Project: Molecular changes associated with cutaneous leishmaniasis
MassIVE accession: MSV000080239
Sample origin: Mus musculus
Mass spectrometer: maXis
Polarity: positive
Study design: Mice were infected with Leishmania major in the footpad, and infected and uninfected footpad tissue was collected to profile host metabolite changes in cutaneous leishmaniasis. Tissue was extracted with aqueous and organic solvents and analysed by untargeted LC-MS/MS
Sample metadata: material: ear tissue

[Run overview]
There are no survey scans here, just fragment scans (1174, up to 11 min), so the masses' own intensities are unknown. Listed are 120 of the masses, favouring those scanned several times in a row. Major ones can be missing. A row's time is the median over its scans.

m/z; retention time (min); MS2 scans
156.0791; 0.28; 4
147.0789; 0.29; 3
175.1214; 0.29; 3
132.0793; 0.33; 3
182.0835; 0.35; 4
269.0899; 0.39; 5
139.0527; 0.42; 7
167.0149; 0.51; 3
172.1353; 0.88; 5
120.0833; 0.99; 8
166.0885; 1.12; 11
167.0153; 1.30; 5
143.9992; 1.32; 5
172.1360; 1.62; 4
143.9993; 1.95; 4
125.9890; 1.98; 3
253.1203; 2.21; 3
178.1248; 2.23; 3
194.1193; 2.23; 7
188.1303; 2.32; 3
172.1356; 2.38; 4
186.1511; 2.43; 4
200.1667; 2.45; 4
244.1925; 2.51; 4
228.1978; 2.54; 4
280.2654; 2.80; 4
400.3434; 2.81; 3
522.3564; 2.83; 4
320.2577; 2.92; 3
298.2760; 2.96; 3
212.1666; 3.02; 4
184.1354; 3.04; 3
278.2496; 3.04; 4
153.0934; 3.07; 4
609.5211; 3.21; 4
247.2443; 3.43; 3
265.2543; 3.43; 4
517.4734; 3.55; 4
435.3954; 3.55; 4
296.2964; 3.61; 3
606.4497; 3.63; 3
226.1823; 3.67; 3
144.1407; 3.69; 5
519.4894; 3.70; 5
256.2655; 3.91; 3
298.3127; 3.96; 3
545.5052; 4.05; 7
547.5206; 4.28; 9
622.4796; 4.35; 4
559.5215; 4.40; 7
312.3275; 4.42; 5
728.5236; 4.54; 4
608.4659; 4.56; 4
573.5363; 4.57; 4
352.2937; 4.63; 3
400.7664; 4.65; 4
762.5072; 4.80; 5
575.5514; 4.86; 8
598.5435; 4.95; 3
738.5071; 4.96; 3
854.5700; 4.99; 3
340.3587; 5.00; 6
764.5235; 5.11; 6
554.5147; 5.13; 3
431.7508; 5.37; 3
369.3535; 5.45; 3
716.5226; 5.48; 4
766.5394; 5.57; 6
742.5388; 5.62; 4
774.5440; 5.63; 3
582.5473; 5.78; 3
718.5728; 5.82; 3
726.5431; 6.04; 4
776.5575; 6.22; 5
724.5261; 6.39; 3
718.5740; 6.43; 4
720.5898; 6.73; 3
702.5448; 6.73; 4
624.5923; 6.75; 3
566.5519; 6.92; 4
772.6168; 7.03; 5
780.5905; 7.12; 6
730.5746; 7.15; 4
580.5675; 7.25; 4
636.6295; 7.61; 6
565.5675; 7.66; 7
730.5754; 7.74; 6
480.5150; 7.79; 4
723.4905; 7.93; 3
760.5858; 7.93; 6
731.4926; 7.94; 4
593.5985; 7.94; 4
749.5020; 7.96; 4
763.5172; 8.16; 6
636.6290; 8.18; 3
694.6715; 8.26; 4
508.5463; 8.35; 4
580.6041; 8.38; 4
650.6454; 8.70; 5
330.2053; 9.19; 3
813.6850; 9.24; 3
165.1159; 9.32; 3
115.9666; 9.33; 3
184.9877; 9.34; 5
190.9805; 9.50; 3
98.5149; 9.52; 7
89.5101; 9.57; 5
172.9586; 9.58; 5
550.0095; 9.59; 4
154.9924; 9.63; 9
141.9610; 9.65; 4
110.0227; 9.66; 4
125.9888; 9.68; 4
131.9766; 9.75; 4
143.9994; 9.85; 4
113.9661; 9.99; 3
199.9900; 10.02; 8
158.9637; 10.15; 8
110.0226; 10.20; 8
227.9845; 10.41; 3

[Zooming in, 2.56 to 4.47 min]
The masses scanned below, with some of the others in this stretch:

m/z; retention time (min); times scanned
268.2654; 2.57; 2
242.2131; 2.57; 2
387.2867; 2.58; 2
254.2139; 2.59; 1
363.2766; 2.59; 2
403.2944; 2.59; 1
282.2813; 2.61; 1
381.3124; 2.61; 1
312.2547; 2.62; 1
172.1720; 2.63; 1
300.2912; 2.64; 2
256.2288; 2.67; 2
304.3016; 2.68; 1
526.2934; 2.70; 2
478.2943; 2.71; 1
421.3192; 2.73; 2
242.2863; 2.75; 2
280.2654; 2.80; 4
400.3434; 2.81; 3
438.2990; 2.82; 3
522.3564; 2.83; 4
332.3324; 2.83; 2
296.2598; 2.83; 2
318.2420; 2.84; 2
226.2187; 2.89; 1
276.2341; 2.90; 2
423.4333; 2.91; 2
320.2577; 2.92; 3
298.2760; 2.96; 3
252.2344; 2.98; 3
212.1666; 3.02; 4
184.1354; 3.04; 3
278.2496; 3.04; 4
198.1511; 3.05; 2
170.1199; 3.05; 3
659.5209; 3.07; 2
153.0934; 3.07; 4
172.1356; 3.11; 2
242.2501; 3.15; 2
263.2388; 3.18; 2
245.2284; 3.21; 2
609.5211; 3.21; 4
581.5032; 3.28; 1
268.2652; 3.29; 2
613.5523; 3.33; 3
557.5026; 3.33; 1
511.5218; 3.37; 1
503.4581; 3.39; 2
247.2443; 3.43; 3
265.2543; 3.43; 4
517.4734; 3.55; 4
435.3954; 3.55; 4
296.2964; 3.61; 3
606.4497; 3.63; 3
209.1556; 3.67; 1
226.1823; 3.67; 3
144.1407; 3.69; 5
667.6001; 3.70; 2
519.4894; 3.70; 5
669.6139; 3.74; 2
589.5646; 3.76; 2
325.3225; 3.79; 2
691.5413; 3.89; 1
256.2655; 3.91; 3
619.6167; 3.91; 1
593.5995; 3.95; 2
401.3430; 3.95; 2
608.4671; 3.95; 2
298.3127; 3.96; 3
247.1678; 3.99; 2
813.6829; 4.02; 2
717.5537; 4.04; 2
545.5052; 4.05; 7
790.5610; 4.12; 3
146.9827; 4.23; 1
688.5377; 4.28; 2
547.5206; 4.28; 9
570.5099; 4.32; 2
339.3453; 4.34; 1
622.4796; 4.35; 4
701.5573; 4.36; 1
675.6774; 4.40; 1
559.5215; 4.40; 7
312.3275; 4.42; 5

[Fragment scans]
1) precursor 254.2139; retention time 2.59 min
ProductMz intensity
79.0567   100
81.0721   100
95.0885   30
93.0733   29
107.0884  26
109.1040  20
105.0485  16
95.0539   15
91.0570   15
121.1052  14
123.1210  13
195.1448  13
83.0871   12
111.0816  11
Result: Tentative composition C15H28NO2+. This scan alone may not settle the call. Much of the strong signal is not assigned to this ion.

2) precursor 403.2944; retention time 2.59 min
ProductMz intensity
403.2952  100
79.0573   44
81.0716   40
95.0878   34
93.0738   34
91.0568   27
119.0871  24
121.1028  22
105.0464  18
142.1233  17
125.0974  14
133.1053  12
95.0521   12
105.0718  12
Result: Tentative composition C22H40N2NaO3+. Another ion of the same compound would help confirm this.

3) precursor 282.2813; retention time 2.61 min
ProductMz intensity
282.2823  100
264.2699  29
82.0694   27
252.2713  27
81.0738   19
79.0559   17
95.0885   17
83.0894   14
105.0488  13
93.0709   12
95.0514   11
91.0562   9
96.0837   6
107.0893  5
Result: Ion formula C18H36NO+; adduct and structure open.

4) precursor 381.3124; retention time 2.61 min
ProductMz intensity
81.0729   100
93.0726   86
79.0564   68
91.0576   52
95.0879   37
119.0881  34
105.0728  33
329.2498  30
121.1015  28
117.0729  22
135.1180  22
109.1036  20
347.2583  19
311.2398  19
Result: Tentative composition C22H41N2O3+. This scan alone may not settle the call. Much of the strong signal is not assigned to this ion.

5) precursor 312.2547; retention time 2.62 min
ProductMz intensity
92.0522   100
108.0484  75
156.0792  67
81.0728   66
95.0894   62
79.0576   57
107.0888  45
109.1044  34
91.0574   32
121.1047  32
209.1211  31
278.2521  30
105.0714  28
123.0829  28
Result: Ion formula C18H34NO3+; adduct and structure open. This scan alone may not settle the call. Much of the strong signal is not assigned to this ion.

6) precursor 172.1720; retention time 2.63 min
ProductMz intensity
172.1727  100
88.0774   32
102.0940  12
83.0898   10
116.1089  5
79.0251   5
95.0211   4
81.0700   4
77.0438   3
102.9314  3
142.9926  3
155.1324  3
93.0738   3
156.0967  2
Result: Mass differences fit C4H8 to 116.1089. Small ions: 88.0774 C4H10NO+.

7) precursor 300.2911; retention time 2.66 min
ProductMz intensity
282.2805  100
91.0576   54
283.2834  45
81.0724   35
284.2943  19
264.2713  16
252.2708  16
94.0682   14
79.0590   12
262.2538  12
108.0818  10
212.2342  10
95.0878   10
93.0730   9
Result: Ion formula C18H38NO2+; adduct and structure open.

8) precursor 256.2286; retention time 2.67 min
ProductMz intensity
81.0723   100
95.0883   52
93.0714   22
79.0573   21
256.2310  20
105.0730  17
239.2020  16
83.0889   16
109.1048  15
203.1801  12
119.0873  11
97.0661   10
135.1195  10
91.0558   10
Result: Ion formula C15H30NO2+; adduct and structure open. Much of the strong signal is not assigned to this ion.

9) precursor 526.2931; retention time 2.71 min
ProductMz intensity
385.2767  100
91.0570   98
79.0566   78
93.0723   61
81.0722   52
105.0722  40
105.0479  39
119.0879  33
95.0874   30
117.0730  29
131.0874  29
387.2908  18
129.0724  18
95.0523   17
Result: Formula only (level 4): ion C27H45NO7P+; adduct uncertain.
Peak assignments: m/z 387.2908 C25H39O3+; m/z 385.2767 C25H37O3+; m/z 131.0874 C10H11+

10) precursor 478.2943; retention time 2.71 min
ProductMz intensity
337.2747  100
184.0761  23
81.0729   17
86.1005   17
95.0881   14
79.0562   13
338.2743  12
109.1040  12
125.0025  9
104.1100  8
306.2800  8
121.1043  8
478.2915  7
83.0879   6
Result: Ion formula C23H45NO7P+; adduct and structure open. Estimated probability 0.96. Likely class: Glycerophospholipids.
Peak assignments: m/z 478.2915 precursor; m/z 337.2747 C21H37O3+; m/z 306.2800 C20H36NO+; m/z 184.0761 C12H10NO+

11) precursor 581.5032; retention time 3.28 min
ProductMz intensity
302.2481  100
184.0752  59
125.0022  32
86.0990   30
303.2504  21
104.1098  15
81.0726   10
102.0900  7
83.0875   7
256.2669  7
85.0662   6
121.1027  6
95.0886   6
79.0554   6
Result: Small ions: 121.1027 C9H13+, 85.0662 C5H9O+, 79.0554 C6H7+.

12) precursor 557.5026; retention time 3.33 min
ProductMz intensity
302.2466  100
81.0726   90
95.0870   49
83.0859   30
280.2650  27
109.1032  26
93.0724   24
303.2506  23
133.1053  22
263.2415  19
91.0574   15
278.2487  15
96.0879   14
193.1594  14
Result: Small ions: 95.0870 C7H11+, 83.0859 C6H11+.

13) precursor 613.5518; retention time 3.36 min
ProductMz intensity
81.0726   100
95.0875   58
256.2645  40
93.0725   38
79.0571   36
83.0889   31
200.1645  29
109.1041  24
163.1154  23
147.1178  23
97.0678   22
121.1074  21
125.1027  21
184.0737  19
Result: Small ions: 147.1178 C11H15+.

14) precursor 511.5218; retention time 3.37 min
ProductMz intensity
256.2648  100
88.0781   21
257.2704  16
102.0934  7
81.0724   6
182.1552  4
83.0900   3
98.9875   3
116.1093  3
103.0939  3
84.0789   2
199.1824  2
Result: Ion formula C32H67N2O2+; adduct and structure open. Estimated probability 1.00.
Peak assignments: m/z 256.2648 C16H34NO+; m/z 182.1552 C11H20NO+

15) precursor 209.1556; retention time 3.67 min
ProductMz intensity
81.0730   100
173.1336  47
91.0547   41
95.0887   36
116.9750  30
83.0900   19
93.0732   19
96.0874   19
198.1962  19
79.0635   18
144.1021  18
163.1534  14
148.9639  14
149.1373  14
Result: Mass differences fit 2 H2O to 173.1336. Small ions: 91.0547 C7H7+. Commonly read as 91.0547 (benzyl or tropylium), though other structures fit.

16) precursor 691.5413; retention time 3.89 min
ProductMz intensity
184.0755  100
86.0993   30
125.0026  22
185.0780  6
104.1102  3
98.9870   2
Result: Tentative composition C37H76N2O7P+. Estimated probability 0.62.

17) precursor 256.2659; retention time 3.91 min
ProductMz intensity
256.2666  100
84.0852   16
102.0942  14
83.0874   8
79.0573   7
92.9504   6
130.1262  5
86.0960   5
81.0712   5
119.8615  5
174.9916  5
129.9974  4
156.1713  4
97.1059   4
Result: No annotation.

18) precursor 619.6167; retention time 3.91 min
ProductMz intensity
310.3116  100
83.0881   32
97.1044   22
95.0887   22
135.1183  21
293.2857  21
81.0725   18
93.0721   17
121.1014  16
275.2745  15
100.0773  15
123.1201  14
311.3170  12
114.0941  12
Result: The ion at 310.3116 would be the monomer if this is a proton-bound dimer. Small ions: 135.1183 C10H15+, 100.0773 C5H10NO+.

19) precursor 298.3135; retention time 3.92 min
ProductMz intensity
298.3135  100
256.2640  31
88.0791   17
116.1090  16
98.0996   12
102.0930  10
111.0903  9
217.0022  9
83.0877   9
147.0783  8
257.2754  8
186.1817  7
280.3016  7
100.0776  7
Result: Tentative composition C19H40NO+. This scan alone may not settle the call.

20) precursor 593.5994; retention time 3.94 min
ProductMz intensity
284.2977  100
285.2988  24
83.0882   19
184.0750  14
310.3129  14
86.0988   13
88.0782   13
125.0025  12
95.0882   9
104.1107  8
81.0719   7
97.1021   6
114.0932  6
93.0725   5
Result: Small ions: 114.0932 C6H12NO+, 97.1021 C7H13+. Formula candidates: C38H77N2O2+ 0.28.

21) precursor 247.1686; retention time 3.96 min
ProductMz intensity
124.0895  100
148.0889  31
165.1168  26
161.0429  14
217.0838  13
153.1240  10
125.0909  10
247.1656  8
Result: Tentative composition C16H23O2+. This scan alone may not settle the call. Estimated probability 0.72.

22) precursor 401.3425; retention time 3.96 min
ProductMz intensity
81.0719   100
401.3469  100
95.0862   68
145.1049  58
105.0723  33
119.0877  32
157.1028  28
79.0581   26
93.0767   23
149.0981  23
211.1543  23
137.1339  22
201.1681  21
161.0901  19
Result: Small ions: 137.1339 C10H17+, 95.0862 C7H11+.

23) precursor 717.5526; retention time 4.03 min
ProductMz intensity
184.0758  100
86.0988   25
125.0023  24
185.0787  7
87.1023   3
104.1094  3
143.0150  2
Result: Tentative composition C39H78N2O7P+.
Peak assignments: m/z 184.0758 C12H10NO+

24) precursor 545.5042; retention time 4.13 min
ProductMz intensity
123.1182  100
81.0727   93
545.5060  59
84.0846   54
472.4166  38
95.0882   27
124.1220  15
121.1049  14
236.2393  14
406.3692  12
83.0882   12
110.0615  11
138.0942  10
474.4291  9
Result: Small ions: 123.1182 C9H15+, 110.0615 C6H8NO+.

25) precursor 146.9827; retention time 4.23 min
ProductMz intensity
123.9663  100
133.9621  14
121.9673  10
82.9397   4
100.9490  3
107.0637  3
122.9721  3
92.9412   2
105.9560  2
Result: Reads as inorganic or metal-containing ion. Estimated probability 0.80.

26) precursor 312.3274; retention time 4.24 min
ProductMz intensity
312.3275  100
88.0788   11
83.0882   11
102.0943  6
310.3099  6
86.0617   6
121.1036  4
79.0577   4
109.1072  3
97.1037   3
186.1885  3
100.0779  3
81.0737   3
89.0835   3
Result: Tentative composition C20H42NO+.

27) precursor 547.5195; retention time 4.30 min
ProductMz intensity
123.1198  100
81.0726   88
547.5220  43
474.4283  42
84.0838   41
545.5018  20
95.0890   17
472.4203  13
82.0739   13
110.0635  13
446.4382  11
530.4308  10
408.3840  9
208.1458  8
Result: Tentative composition C35H67N2O2+. Much of the strong signal is not assigned to this ion.

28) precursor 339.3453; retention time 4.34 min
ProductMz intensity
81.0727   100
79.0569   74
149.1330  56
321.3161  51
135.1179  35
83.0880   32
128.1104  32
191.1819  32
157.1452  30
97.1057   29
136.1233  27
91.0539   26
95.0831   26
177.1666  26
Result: Small ions: 135.1179 C10H15+.

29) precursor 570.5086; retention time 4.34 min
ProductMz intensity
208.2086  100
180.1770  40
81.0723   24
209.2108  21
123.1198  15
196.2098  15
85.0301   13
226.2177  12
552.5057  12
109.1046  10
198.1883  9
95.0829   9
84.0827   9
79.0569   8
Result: Tentative composition C34H68NO5+. Much of the strong signal is not assigned to this ion.

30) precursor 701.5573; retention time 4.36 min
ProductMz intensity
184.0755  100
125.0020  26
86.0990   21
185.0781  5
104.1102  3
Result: Fragments are those of a sphingomyelin. Mass fits SM 34:2;O2, C39H77N2O6P, as [M+H]+.

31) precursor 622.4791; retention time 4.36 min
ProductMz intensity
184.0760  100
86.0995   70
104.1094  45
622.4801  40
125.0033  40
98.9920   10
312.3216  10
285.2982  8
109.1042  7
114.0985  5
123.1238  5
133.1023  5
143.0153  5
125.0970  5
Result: [M+H]+ of PC O-25:0, C33H68NO7P. Estimated probability 0.93.
Peak assignments: m/z 622.4801 precursor; m/z 184.0760 C12H10NO+; m/z 133.1023 C10H13+; m/z 125.0970 C8H13O+

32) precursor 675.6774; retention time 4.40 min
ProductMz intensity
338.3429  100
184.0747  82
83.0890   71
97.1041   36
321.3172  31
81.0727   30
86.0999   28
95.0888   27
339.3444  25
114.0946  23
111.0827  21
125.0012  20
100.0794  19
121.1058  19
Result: The ion at 338.3429 would be the monomer if this is a proton-bound dimer.

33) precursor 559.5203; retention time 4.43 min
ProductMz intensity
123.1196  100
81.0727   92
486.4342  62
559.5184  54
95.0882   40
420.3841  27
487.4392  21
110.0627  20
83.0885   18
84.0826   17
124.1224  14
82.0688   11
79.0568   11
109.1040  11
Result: Tentative composition C36H67N2O2+. Another ion of the same compound would help confirm this. Much of the strong signal is not assigned to this ion.

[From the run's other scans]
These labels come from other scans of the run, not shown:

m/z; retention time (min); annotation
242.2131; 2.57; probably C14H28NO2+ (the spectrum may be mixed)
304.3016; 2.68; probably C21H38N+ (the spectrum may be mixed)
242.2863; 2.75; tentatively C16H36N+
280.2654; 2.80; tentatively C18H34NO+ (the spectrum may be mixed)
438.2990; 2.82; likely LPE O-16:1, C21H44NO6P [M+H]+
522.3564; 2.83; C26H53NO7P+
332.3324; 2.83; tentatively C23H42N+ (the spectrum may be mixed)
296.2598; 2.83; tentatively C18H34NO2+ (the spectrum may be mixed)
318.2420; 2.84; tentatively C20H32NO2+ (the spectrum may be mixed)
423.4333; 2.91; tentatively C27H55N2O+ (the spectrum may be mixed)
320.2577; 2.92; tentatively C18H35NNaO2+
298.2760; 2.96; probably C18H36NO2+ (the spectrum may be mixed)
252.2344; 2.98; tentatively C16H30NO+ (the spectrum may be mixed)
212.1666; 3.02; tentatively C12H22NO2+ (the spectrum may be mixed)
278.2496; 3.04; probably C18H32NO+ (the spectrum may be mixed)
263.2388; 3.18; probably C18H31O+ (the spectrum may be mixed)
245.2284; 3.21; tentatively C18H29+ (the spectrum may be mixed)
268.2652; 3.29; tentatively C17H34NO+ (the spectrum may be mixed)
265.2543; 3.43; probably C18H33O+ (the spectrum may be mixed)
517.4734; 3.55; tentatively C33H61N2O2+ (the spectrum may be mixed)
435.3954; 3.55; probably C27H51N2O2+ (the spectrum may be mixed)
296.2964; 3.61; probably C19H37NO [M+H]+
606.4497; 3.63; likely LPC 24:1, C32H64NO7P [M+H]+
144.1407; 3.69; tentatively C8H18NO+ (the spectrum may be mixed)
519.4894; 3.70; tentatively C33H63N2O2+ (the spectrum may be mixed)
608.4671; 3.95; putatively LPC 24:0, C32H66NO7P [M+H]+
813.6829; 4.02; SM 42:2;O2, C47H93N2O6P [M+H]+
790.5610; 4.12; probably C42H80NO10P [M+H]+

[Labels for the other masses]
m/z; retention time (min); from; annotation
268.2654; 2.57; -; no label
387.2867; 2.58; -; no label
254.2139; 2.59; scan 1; tentatively C15H28NO2+ (the spectrum may be mixed)
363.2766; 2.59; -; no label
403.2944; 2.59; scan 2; tentatively C22H40N2NaO3+
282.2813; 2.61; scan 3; probably C18H36NO+
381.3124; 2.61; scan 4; tentatively C22H41N2O3+ (the spectrum may be mixed)
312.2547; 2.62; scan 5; probably C18H34NO3+ (the spectrum may be mixed)
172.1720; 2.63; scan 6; no label
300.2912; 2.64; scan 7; probably C18H38NO2+
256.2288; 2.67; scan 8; probably C15H30NO2+ (the spectrum may be mixed)
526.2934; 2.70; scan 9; C27H45NO7P+
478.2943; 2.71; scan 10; C23H45NO7P+
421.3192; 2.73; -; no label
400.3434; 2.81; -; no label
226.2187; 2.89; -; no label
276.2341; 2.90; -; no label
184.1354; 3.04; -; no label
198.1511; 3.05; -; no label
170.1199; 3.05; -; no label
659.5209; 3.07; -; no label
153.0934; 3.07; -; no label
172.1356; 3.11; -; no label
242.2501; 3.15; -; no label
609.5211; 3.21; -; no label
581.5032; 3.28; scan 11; no label
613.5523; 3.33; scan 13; no label
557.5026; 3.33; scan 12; no label
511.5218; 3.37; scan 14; C32H67N2O2+
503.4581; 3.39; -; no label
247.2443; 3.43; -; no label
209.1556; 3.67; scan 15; no label
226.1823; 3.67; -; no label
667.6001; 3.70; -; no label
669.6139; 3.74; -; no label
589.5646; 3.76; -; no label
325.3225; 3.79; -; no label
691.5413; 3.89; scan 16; tentatively C37H76N2O7P+
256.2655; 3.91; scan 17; no label
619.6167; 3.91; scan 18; no label
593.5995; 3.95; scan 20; no label
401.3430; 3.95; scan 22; no label
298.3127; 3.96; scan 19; tentatively C19H40NO+
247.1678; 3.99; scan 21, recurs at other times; tentatively C16H23O2+ (perhaps background, or a peak's tail)
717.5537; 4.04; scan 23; tentatively C39H78N2O7P+
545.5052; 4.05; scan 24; no label
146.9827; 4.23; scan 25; probably an inorganic or metal-containing ion
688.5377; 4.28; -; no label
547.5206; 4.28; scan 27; tentatively C35H67N2O2+ (the spectrum may be mixed)
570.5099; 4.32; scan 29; tentatively C34H68NO5+ (the spectrum may be mixed)
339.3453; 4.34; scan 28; no label
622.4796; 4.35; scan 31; PC O-25:0, C33H68NO7P [M+H]+
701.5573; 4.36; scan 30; SM 34:2;O2, C39H77N2O6P [M+H]+
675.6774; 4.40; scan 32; no label
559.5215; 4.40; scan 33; tentatively C36H67N2O2+ (the spectrum may be mixed)
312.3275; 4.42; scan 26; tentatively C20H42NO+